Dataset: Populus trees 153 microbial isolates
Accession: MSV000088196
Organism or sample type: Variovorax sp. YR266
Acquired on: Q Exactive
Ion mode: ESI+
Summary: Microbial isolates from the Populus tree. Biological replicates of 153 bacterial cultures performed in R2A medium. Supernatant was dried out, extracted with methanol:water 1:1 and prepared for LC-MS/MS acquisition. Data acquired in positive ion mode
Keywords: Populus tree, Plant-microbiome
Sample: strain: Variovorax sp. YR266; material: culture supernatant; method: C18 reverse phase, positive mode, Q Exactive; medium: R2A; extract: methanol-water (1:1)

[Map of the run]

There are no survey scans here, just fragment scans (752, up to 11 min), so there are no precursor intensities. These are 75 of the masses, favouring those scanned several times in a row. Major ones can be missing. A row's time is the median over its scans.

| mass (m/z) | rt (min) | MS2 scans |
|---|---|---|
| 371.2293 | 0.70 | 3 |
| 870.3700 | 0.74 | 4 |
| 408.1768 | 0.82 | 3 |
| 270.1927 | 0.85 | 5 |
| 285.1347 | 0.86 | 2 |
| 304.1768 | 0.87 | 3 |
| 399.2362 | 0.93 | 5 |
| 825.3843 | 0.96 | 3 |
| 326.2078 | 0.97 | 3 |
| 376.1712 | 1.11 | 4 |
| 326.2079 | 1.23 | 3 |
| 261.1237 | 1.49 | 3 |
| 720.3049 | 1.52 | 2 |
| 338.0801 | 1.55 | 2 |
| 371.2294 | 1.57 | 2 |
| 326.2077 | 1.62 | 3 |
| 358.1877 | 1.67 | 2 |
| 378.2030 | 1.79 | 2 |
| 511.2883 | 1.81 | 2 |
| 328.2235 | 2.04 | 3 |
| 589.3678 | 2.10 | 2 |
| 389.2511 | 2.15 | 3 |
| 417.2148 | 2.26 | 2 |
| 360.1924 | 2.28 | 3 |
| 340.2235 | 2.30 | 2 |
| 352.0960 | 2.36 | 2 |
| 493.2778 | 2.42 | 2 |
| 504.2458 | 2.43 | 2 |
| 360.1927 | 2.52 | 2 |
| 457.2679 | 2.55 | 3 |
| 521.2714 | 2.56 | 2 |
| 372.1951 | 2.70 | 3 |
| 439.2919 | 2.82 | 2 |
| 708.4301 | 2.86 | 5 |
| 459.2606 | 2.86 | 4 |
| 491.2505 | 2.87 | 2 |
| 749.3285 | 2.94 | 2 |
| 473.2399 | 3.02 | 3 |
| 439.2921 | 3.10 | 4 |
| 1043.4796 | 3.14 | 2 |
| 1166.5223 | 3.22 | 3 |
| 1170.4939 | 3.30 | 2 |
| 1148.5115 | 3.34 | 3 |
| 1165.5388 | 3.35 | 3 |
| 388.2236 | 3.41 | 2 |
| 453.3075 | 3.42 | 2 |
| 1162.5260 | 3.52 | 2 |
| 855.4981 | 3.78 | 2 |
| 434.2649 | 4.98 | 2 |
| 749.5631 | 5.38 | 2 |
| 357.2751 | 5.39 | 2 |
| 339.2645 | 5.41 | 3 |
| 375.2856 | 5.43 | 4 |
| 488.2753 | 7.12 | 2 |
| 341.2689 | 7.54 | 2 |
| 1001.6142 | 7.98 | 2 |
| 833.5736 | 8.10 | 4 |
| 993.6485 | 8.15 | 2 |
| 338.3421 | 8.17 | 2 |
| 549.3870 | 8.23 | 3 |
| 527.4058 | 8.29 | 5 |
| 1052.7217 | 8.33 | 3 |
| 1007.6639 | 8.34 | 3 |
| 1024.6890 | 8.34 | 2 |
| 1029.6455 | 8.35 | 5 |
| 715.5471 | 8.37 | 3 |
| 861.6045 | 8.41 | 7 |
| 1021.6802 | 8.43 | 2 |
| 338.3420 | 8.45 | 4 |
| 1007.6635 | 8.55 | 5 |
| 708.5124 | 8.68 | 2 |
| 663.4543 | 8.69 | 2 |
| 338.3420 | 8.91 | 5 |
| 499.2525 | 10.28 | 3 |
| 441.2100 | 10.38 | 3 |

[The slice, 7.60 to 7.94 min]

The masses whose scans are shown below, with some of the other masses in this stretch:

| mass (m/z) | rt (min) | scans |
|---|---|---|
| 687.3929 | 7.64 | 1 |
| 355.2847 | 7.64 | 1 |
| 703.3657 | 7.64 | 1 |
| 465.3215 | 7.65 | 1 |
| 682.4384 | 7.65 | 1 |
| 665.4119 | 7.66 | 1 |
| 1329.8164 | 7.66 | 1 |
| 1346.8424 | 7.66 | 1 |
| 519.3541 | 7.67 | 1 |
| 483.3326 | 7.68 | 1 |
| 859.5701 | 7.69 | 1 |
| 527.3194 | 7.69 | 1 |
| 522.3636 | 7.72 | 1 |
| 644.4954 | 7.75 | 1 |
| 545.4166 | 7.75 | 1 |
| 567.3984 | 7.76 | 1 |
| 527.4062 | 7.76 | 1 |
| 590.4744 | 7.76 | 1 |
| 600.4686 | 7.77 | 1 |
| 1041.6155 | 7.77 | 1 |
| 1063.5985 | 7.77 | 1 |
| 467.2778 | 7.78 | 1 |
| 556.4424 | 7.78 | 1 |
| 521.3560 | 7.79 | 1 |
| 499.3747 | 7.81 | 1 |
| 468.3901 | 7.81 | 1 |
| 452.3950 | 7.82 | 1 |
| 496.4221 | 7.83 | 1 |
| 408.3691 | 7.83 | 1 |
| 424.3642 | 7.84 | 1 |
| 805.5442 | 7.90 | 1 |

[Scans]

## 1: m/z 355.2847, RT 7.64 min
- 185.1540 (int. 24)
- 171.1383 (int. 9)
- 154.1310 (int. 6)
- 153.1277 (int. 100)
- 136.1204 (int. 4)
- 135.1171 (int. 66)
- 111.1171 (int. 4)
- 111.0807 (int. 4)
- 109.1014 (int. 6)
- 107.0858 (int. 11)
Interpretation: Ion C21H39O4+, likely [M+H]+ of C21H38O4; structure open.
Assigned peaks:
107.0858 = C8H11+
109.1014 = C8H13+
111.0807 = C7H11O+
135.1171 = C10H15+
153.1277 = C10H17O+
171.1383 = C10H19O2+
185.1540 = C11H21O2+

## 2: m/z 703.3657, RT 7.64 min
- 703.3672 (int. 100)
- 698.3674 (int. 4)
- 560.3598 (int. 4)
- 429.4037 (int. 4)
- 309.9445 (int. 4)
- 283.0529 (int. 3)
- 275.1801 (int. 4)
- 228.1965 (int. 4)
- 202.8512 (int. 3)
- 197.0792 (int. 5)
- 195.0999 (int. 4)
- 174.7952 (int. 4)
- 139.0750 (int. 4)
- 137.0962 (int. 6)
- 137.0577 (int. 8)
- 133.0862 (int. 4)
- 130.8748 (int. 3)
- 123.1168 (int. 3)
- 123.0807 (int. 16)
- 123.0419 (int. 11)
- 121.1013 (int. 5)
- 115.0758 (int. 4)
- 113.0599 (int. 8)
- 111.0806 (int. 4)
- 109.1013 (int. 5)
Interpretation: Best ion formula, uncertain: C33H60KO13+. This ion alone may not settle the call.
Assigned peaks:
109.1013 = C8H13+
111.0806 = C7H11O+
113.0599 = C6H9O2+
115.0758 = C6H11O2+
121.1013 = C9H13+
123.0807 = C8H11O+
123.1168 = C9H15+
133.0862 = C6H13O3+
137.0962 = C9H13O+
139.0750 = C8H11O2+
275.1801 = C21H23+
283.0529 = C18H12KO+
703.3672 = C33H60KO13+ precursor

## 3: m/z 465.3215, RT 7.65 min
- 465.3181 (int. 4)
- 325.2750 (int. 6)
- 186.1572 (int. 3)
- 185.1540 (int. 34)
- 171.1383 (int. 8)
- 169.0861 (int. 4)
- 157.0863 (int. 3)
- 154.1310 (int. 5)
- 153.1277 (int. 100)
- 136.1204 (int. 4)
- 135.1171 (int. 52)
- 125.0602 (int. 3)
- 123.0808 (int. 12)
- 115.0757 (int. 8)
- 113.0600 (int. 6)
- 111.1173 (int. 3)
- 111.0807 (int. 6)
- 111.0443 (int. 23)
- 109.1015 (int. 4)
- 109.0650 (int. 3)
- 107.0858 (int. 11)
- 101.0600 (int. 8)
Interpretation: Best ion formula, uncertain: C27H45O6+.
Assigned peaks:
101.0600 = C5H9O2+
107.0858 = C8H11+
109.1015 = C8H13+
111.0443 = C6H7O2+
111.0807 = C7H11O+
113.0600 = C6H9O2+
115.0757 = C6H11O2+
123.0808 = C8H11O+
135.1171 = C10H15+
153.1277 = C10H17O+
169.0861 = C9H13O3+
171.1383 = C10H19O2+
185.1540 = C11H21O2+
325.2750 = C20H37O3+
465.3181 = C27H45O6+ precursor

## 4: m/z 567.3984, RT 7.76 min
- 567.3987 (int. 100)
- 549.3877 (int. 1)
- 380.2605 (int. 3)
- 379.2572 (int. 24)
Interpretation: Best ion formula, uncertain: C29H56N2NaO7+.
Assigned peaks:
379.2572 = C19H36N2NaO4+
549.3877 = C29H54N2NaO6+ (H2O lost)
567.3987 = C29H56N2NaO7+ precursor
Candidates for C29H56N2O7 [M+Na]+, with the chance of each:
0.14 CC(C)CCCCC(O)CC(=O)OC(CCCCC(C)C)CC(=O)NC(CO)C(=O)NC(CO)CC(C)C (in silico)
0.86 none of these

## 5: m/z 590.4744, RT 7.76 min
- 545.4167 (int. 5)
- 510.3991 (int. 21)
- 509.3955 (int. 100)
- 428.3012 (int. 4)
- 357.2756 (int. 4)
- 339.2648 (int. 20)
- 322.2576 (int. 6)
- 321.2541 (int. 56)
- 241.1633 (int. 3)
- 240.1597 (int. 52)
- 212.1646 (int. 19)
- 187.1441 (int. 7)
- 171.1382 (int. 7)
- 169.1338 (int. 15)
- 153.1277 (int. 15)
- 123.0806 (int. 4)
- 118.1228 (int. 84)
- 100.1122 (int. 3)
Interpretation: By mass alone: 171.1382 C10H19O2+, 169.1338 C9H17N2O+, 153.1277 C10H17O+, 118.1228 C6H16NO+.

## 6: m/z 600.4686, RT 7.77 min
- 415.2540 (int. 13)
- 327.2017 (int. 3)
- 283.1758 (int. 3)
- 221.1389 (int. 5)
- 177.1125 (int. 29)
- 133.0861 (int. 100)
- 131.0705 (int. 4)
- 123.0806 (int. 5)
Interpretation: [M+NH4]+ of C30H62O10; probably Polidocanol, CCCCCCCCCCCCOCCOCCOCCOCCOCCOCCOCCOCCOCCO or a near isomer.
Assigned peaks:
123.0806 = C8H11O+
133.0861 = C6H13O3+
177.1125 = C8H17O4+
221.1389 = C10H21O5+
415.2540 = C18H39O10+

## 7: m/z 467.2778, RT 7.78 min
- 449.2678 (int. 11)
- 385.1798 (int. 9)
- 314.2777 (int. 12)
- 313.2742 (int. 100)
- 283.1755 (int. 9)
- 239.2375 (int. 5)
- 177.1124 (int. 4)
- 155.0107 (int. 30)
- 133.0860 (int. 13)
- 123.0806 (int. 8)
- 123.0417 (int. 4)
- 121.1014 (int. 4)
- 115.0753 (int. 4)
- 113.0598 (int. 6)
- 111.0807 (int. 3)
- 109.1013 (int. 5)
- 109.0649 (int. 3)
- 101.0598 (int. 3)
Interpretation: Likely the lipid LPG 16:0 (C22H45O9P, [M+H-H2O]+).
Assigned peaks:
109.1013 = C8H13+
113.0598 = C6H9O2+
115.0753 = C6H11O2+
123.0806 = C8H11O+
133.0860 = C6H13O3+
155.0107 = C3H8O5P+
239.2375 = C16H31O+
313.2742 = C19H37O3+
449.2678 = C22H42O7P+ (H2O lost)

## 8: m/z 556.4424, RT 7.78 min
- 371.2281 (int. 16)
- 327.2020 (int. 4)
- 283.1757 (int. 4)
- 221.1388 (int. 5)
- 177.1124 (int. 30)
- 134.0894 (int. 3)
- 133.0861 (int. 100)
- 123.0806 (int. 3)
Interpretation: [M+NH4]+ of C28H58O9; a weak lead is Octaethylene glycol monododecyl ether, CCCCCCCCCCCCOCCOCCOCCOCCOCCOCCOCCOCCO or something close to it.
Assigned peaks:
133.0861 = C6H13O3+
177.1124 = C8H17O4+
221.1388 = C10H21O5+
371.2281 = C16H35O9+

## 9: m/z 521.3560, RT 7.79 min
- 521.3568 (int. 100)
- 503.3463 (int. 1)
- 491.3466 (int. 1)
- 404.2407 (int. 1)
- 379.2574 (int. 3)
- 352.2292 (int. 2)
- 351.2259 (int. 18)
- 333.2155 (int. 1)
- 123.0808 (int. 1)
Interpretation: Ion C27H50N2NaO6+, likely [M+Na]+ of C27H50N2O6; structure open. This ion alone may not settle the call.
Assigned peaks:
351.2259 = C17H32N2NaO4+
379.2574 = C19H36N2NaO4+
491.3466 = C26H48N2NaO5+ (CH2O lost)
503.3463 = C27H48N2NaO5+ (H2O lost)
521.3568 = C27H50N2NaO6+ precursor

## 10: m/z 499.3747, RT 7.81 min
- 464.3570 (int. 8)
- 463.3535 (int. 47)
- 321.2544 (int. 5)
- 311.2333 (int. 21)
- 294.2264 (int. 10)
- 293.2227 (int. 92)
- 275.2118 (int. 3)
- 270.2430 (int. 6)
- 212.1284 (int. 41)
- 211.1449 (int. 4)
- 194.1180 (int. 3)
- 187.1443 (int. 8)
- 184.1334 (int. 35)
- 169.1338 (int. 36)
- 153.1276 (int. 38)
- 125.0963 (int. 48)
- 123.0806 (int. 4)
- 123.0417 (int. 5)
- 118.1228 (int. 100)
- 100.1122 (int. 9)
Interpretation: Appears at about the same time as scan 9, and the two masses fit one molecule, C27H50N2O6, as [M+Na]+ there and [M+H]+ here. That would make the ion C27H51N2O6+.
Assigned peaks:
100.1122 = C6H14N+
118.1228 = C6H16NO+
125.0963 = C8H13O+
153.1276 = C10H17O+
169.1338 = C9H17N2O+
184.1334 = C10H18NO2+
187.1443 = C9H19N2O2+
212.1284 = C11H18NO3+
270.2430 = C16H32NO2+
293.2227 = C17H29N2O2+
311.2333 = C17H31N2O3+
321.2544 = C19H33N2O2+
463.3535 = C27H47N2O4+ (2 H2O lost)

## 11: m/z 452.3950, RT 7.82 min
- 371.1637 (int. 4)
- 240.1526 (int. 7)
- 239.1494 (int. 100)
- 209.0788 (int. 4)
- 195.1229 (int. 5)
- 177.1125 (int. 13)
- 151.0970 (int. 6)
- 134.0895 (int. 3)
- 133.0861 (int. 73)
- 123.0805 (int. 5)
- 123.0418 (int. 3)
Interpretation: Ion C24H54NO6+, likely [M+NH4]+ of C24H50O6; structure open.
Assigned peaks:
123.0805 = C8H11O+
151.0970 = C6H15O4+
195.1229 = C8H19O5+
239.1494 = C10H23O6+

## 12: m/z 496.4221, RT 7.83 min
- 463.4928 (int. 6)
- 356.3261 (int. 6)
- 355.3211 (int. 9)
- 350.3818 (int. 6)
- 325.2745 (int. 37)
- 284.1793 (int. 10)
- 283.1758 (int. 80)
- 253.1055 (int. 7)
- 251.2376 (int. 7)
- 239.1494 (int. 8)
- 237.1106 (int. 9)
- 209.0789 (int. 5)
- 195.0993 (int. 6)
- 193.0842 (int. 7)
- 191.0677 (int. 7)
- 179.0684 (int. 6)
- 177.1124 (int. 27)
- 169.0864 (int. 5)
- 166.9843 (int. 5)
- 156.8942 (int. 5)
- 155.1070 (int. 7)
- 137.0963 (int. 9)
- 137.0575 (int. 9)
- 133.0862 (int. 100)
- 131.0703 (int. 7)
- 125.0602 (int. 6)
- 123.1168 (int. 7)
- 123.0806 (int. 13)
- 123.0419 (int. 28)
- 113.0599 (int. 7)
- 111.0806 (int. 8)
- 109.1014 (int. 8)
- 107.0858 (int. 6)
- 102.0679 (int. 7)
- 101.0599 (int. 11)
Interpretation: Best ion formula, uncertain: C26H58NO7+. A better scan would help confirm this.
Assigned peaks:
101.0599 = C5H9O2+
107.0858 = C8H11+
109.1014 = C8H13+
111.0806 = C7H11O+
113.0599 = C6H9O2+
123.0806 = C8H11O+
123.1168 = C9H15+
125.0602 = C7H9O2+
131.0703 = C6H11O3+
137.0963 = C9H13O+
155.1070 = C9H15O2+
169.0864 = C9H13O3+
239.1494 = C10H23O6+
251.2376 = C17H31O+
283.1758 = C12H27O7+
Candidates for C26H54O7 [M+NH4]+, with the chance of each:
0.24 3,6,9,12,15,18-Hexaoxadotriacontan-1-ol, CCCCCCCCCCCCCCOCCOCCOCCOCCOCCOCCO
0.76 none of these

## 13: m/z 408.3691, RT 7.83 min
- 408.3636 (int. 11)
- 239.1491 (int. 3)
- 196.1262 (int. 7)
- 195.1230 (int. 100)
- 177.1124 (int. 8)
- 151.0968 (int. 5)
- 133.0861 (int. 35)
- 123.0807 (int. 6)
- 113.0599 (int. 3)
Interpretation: [M+NH4]+ of C22H46O5; a weak lead is 2-[2-[2-(2-tetradecoxyethoxy)ethoxy]ethoxy]ethanol, CCCCCCCCCCCCCCOCCOCCOCCOCCO or something close to it.
Assigned peaks:
123.0807 = C8H11O+
151.0968 = C6H15O4+
195.1230 = C8H19O5+

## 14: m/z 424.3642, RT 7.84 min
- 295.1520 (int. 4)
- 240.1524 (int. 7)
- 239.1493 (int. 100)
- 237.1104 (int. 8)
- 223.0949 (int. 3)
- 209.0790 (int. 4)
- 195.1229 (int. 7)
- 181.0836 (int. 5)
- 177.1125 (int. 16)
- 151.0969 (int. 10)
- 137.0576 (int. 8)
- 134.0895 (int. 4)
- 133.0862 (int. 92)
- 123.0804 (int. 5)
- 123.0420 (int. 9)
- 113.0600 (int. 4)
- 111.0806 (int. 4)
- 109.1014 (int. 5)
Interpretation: [M+NH4]+ of C22H46O6; probably Laureth-5, CCCCCCCCCCCCOCCOCCOCCOCCOCCO or a near isomer.
Assigned peaks:
109.1014 = C8H13+
123.0804 = C8H11O+
151.0969 = C6H15O4+
195.1229 = C8H19O5+
239.1493 = C10H23O6+
Candidates for C22H46O6 [M+NH4]+, with the chance of each:
0.43 Laureth-5, CCCCCCCCCCCCOCCOCCOCCOCCOCCO
0.17 CCCCCCCCCCC(C)OCCOCCOCCOCCOCCO
0.04 CCCCCCCCCC(CC)OCCOCCOCCOCCOCCO
0.03 CCCCCCCC(CCCC)OCCOCCOCCOCCOCCO
0.33 none of these

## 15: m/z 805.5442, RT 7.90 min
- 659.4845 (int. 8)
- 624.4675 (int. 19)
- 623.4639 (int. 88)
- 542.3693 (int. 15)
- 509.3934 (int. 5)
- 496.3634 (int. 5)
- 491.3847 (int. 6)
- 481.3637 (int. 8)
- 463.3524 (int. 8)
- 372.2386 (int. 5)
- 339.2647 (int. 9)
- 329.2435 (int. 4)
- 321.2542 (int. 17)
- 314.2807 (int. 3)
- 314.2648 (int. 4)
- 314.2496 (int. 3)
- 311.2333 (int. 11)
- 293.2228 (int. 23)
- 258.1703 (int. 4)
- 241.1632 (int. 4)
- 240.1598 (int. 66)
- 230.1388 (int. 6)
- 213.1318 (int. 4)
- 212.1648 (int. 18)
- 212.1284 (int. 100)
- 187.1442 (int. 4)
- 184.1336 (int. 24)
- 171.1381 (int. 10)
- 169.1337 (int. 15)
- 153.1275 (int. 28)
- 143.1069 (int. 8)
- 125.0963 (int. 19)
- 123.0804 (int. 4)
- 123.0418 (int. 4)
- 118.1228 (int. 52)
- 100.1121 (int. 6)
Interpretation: By mass alone: 171.1381 C10H19O2+, 169.1337 C9H17N2O+, 153.1275 C10H17O+, 143.1069 C8H15O2+, 125.0963 C8H13O+, 118.1228 C6H16NO+, 100.1121 C6H14N+.

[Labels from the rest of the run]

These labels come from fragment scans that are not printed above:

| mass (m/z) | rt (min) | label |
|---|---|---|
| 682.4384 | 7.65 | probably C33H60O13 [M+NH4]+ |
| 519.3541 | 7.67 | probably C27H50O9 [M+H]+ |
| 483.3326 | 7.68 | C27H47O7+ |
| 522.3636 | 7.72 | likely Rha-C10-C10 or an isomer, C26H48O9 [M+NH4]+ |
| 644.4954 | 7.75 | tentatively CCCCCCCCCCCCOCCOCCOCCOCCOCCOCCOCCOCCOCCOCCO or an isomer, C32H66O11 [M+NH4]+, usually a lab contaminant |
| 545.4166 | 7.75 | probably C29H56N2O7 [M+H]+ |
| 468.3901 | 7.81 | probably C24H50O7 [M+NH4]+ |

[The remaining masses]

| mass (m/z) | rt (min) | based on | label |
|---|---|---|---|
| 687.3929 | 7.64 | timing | probably [M+Na]+ of the molecule that gives 682.4384 (C33H60O13) |
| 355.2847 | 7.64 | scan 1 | probably C21H38O4 [M+H]+ |
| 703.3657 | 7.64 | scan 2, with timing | probably [M+K]+ of the molecule that gives 682.4384 (C33H60O13) |
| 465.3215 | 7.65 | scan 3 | tentatively C27H45O6+ |
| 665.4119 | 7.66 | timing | probably [M+H]+ of the molecule that gives 682.4384 (C33H60O13) |
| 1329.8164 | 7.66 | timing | probably [2M+H]+ of the molecule that gives 682.4384 (C33H60O13) |
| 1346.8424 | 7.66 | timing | probably [2M+NH4]+ of the molecule that gives 682.4384 (C33H60O13) |
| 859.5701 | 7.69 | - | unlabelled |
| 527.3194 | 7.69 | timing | probably [M+Na]+ of the molecule that gives 522.3636 (likely Rha-C10-C10 or an isomer) |
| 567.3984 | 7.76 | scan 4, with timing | probably [M+Na]+ of the molecule that gives 545.4166 (C29H56N2O7) |
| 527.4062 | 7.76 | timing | probably [M+H-H2O]+ of the molecule that gives 545.4166 (C29H56N2O7) |
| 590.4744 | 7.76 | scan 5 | unlabelled |
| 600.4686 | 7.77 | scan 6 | likely Polidocanol or an isomer, C30H62O10 [M+NH4]+, usually a lab contaminant |
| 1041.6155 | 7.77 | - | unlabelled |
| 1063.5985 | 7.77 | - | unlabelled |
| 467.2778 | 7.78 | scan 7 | likely LPG 16:0, C22H45O9P [M+H-H2O]+ |
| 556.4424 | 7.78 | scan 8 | tentatively Octaethylene glycol monododecyl ether or an isomer, C28H58O9 [M+NH4]+, usually a lab contaminant |
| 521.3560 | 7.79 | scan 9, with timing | probably [M+Na]+ of the molecule that gives 499.3747 (C27H50N2O6) |
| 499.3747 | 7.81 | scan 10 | probably C27H50N2O6 [M+H]+ |
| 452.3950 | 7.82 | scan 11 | probably C24H50O6 [M+NH4]+ |
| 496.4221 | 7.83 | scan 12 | tentatively C26H58NO7+ |
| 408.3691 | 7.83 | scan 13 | tentatively 2-[2-[2-(2-tetradecoxyethoxy)ethoxy]ethoxy]ethanol or an isomer, C22H46O5 [M+NH4]+, usually a lab contaminant |
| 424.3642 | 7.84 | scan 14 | likely Laureth-5 or an isomer, C22H46O6 [M+NH4]+, usually a lab contaminant |
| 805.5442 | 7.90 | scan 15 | unlabelled |

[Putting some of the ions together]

- At 7.65 min, 6 masses probably come from one molecule, C33H60O13: 682.4384 [M+NH4]+, 665.4119 [M+H]+, 687.3929 [M+Na]+, 703.3657 [M+K]+, 1329.8164 [2M+H]+ and 1346.8424 [2M+NH4]+.
- At 7.72 min, 2 masses probably come from one molecule, likely Rha-C10-C10 or an isomer (C26H48O9): 522.3636 [M+NH4]+ and 527.3194 [M+Na]+.
- At 7.75 min, 3 masses probably come from one molecule, C29H56N2O7: 545.4166 [M+H]+, 567.3984 [M+Na]+ and 527.4062 [M+H-H2O]+.
- At 7.81 min, 2 masses probably come from one molecule, C27H50N2O6: 499.3747 [M+H]+ and 521.3560 [M+Na]+.